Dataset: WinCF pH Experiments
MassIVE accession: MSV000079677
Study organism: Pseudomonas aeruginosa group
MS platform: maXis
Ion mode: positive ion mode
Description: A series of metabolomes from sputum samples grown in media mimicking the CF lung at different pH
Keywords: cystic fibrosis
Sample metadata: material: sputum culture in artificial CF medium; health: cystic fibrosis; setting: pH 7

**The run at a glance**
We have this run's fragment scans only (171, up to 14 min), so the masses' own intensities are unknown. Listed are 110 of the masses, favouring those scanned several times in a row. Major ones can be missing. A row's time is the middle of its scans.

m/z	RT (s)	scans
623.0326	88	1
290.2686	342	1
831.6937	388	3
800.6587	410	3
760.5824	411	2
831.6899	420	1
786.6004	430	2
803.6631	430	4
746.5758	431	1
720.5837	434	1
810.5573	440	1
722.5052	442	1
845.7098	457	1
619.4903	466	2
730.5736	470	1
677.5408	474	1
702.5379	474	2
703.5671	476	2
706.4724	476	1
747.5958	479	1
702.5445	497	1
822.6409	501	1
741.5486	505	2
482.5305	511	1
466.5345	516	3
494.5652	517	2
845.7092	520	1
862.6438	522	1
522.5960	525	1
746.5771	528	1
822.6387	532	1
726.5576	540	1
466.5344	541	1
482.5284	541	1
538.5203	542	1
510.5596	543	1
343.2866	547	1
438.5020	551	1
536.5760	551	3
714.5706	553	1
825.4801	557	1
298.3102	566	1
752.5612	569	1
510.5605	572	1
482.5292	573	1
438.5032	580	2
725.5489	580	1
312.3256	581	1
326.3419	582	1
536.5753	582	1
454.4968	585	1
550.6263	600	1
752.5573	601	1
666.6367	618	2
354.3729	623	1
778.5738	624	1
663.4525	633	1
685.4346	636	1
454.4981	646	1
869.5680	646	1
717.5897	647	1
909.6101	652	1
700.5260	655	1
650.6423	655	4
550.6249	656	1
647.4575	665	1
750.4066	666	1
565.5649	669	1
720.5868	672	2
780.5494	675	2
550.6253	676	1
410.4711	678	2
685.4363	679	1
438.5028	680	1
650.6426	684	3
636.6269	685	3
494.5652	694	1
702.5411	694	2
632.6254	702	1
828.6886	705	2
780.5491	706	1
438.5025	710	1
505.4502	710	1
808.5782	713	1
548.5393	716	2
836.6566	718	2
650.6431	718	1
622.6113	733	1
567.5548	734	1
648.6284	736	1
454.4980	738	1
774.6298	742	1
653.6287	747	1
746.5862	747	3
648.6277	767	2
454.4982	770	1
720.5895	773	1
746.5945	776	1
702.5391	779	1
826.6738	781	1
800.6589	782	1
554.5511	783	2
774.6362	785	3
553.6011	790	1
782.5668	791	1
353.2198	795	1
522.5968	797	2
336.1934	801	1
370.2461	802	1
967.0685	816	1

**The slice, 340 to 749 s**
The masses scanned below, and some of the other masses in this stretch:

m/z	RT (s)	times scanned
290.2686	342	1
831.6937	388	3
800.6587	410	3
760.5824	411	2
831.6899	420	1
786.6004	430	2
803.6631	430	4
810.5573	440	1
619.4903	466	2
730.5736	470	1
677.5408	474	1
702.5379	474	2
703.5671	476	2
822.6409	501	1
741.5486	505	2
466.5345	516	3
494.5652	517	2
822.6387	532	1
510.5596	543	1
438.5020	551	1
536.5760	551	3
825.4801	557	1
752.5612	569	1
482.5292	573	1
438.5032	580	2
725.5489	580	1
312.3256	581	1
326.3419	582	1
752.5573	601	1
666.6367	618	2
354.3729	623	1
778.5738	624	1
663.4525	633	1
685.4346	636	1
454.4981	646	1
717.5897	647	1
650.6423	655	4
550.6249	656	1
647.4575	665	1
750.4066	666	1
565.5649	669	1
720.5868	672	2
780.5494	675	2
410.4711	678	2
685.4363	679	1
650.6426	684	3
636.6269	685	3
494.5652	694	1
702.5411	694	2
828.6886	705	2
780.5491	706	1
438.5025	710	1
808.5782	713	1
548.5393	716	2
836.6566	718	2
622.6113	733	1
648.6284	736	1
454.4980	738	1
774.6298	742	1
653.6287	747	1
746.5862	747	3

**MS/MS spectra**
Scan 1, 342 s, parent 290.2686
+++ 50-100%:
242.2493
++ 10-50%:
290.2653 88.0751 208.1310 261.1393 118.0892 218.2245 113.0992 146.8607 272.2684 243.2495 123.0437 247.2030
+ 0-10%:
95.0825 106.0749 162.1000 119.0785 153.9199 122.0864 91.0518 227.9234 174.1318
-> Tentative composition C16H36NO3+.

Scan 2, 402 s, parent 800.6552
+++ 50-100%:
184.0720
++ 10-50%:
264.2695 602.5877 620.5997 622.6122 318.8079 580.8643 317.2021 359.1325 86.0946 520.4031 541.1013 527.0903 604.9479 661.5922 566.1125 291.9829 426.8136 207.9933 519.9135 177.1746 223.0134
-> ether phosphatidylcholine; PC O-38:2; C46H90NO7P; [M+H]+.

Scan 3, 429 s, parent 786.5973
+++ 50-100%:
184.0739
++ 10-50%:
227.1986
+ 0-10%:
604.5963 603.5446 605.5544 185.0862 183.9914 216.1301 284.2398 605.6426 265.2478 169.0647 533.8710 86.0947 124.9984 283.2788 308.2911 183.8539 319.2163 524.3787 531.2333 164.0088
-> Fragments are those of a phosphatidylcholine. Mass fits PC 36:2, C44H84NO8P, as [M+H]+. Sum composition; the individual chains are not resolved.

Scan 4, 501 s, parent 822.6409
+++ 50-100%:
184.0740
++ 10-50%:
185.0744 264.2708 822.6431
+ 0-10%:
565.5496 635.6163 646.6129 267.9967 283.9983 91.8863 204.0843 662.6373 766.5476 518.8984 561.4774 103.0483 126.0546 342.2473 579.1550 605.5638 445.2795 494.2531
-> [M+H]+ of PC O-40:5, C48H88NO7P (rule-based lipid annotation). Sum composition; the individual chains are not resolved.

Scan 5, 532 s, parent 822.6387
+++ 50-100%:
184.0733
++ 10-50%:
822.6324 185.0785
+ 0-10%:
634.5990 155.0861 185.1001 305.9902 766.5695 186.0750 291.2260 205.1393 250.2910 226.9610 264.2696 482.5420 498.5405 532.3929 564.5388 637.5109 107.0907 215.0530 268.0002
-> ether phosphatidylcholine; PC O-40:5; C48H88NO7P; [M+H]+. Only the total of carbons and double bonds is known.

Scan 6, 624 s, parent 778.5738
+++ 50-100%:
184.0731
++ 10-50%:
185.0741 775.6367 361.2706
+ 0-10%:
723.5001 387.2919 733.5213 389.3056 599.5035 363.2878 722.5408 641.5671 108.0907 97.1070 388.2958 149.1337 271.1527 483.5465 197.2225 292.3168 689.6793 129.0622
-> Tentative composition C45H81NO7P+. This scan alone may not settle the call. Confidence 0.73.

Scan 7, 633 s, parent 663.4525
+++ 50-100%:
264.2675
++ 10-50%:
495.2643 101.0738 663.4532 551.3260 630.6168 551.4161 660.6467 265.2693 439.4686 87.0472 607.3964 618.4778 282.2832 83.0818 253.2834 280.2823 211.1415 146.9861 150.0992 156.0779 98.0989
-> The ion is C42H64O4P+. This scan alone may not settle the call. Much of the strong signal is not assigned to this ion.

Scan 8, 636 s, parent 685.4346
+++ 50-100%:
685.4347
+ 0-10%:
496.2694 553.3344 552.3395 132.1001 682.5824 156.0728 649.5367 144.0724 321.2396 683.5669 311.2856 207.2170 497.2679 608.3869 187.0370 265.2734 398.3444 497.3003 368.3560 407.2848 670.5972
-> The ion is C42H63NaO4P+. Another ion of the same compound would help confirm this.

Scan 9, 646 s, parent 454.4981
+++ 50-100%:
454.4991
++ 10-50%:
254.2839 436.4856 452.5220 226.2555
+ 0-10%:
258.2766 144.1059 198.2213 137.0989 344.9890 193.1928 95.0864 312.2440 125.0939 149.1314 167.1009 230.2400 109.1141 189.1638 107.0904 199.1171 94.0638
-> Tentative composition C30H64NO+.

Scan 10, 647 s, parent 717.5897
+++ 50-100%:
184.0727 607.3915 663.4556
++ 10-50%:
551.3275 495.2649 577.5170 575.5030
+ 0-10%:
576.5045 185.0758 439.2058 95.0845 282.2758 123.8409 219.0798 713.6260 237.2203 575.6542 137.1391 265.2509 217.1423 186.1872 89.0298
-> Fragments are those of a sphingomyelin. Mass fits SM 35:1;O2, C40H81N2O6P, as [M+H]+. Only the total of carbons and double bonds is known.

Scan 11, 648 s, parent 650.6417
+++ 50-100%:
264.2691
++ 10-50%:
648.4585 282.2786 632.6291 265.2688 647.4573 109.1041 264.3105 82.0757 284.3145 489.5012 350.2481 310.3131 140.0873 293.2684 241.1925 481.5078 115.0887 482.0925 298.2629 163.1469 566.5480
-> Cer 18:1;O2/24:0, C42H83NO3, [M+H]+; ceramide by its class-specific fragments. Double-bond positions are not determined.

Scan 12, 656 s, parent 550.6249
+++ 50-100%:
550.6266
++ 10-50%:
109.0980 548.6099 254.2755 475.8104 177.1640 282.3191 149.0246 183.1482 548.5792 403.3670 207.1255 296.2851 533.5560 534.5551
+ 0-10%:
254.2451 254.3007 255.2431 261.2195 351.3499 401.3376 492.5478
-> Tentative composition C38H80N+. This scan alone may not settle the call.

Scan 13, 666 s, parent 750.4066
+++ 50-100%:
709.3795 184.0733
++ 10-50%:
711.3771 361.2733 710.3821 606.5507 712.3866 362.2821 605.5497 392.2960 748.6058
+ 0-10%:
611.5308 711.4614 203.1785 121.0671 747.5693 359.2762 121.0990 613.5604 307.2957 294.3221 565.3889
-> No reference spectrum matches. Tentative formulas, best first: C39H60NO13+, score 0.23.

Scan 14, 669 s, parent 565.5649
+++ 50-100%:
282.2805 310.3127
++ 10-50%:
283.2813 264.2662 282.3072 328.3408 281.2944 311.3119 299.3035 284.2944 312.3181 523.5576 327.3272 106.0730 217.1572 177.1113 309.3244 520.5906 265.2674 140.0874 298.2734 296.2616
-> Tentative composition C36H73N2O2+. This spectrum alone may not be enough to confirm it.

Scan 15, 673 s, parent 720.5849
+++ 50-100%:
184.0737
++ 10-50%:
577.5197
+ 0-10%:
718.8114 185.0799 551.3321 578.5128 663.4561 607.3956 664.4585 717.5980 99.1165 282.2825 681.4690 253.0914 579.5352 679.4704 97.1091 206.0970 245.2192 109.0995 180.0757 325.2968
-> Tentatively the lipid PC O-32:0 (C40H82NO7P, [M+H]+). This scan alone may not settle the call. Confidence 0.66.

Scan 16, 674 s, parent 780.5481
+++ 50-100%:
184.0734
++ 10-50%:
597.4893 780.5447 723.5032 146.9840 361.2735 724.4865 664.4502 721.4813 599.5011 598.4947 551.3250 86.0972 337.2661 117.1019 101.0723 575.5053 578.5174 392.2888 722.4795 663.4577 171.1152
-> Likely the lipid PC 36:5 (C44H78NO8P, [M+H]+). This scan alone may not settle the call. Confidence 0.72.

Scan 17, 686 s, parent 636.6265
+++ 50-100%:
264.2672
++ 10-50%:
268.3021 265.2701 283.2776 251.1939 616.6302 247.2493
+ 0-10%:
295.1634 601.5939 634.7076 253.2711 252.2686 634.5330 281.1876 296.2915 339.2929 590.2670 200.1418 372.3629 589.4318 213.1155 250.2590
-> Ion C41H82NO3+, likely [M+H]+ of C41H81NO3; structure open. Confidence 0.82. Likely class: Sphingolipids.

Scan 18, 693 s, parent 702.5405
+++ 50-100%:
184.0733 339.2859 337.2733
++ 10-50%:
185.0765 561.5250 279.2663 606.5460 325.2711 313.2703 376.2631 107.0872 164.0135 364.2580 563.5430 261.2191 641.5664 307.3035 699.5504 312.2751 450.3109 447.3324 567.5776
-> Tentative composition C39H77NO7P+.

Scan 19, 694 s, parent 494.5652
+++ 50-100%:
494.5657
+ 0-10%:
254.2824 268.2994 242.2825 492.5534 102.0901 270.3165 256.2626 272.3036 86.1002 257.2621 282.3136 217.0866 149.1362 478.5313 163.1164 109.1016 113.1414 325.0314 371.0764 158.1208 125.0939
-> Tentative composition C34H72N+.

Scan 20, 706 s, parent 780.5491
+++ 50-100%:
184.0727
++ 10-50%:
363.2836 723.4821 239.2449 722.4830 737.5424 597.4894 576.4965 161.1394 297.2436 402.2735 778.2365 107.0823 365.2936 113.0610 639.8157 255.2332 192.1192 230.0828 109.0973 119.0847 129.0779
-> Tentative composition C42H80NNaO8P+. This scan alone may not settle the call. Confidence 0.86.

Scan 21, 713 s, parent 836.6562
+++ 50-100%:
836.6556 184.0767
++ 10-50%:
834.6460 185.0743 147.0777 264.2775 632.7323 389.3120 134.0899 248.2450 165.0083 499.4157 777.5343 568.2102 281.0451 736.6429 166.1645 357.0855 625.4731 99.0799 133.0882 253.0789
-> Tentative composition C49H91NO7P+. This scan alone may not settle the call.

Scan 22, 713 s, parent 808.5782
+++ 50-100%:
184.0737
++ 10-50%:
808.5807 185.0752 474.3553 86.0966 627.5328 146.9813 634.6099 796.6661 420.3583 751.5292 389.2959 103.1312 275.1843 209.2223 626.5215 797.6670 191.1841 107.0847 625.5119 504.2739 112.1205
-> Tentative composition C44H84NNaO8P+. Another ion of the same compound would help confirm this. Confidence 0.64.

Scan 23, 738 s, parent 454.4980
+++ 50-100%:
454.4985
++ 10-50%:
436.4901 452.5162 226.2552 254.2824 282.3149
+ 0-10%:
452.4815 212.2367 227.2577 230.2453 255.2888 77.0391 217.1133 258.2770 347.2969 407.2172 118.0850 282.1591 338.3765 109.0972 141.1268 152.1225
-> Tentative composition C30H64NO+.

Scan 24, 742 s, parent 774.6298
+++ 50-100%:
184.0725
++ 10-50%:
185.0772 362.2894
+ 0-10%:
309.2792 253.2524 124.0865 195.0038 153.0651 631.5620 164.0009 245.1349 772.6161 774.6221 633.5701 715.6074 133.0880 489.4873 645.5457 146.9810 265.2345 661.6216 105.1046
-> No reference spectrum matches. Formula: undetermined. Low-mass fragments fit 124.0865 C6H10N3+.

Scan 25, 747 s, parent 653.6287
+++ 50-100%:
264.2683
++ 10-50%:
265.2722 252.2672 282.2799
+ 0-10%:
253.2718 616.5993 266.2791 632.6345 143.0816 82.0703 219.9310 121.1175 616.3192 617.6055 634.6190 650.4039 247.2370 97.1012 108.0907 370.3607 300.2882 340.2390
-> Tentatively the lipid Cer 41:1;O3 (C41H81NO4, [M+H]+). The selected precursor is its M+1 isotope peak. Confidence 0.58.

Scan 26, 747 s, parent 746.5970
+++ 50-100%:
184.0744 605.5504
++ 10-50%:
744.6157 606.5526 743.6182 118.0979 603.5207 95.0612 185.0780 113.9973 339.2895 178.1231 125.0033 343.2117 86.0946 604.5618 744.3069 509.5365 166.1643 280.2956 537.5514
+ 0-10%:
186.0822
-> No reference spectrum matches. Formula: undetermined. Low-mass fragments fit 118.0979 C4H12N3O+, 95.0612 C5H7N2+.

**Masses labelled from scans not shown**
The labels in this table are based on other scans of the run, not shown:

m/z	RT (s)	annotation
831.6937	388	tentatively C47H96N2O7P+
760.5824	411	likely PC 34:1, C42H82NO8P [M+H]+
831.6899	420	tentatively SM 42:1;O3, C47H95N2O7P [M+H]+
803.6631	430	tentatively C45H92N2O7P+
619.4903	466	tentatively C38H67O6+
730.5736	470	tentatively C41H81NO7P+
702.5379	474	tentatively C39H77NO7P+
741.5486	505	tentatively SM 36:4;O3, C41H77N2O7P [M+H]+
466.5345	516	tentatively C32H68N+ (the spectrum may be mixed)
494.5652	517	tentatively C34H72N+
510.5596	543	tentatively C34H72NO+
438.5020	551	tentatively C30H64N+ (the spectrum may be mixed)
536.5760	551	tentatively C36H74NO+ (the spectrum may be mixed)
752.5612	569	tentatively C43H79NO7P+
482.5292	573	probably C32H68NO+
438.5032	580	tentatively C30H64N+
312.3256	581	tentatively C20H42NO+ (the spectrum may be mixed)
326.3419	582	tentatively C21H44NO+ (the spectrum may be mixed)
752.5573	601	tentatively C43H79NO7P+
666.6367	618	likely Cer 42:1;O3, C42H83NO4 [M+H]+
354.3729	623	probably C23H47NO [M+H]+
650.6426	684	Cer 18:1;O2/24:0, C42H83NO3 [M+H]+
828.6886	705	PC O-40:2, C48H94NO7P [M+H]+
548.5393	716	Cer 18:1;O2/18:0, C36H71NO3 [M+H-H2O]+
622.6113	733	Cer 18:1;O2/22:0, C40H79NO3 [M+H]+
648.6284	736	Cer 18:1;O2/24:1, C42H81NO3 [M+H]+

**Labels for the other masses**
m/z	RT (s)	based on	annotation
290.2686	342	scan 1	tentatively C16H36NO3+
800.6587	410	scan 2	PC O-38:2, C46H90NO7P [M+H]+
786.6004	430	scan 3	PC 36:2, C44H84NO8P [M+H]+
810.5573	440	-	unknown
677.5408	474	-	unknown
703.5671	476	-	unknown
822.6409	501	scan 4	PC O-40:5, C48H88NO7P [M+H]+
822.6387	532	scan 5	PC O-40:5, C48H88NO7P [M+H]+
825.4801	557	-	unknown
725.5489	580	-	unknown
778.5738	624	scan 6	tentatively C45H81NO7P+
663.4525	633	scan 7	probably C42H64O4P+ (the spectrum may be mixed)
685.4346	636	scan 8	probably C42H63NaO4P+
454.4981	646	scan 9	tentatively C30H64NO+
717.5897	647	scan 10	SM 35:1;O2, C40H81N2O6P [M+H]+
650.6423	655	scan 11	Cer 18:1;O2/24:0, C42H83NO3 [M+H]+
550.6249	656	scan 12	tentatively C38H80N+
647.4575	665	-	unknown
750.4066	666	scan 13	unknown
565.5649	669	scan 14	tentatively C36H73N2O2+
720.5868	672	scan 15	tentatively PC O-32:0, C40H82NO7P [M+H]+
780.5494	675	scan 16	likely PC 36:5, C44H78NO8P [M+H]+
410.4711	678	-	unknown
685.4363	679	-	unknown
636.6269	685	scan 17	probably C41H81NO3 [M+H]+
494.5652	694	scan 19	tentatively C34H72N+
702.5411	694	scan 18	tentatively C39H77NO7P+
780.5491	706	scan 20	tentatively C42H80NNaO8P+
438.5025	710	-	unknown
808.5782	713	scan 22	tentatively C44H84NNaO8P+
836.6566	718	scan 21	tentatively C49H91NO7P+
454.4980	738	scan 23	tentatively C30H64NO+
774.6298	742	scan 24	unknown
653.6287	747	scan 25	perhaps an isotope peak of C41H82NO4+
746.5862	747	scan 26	unknown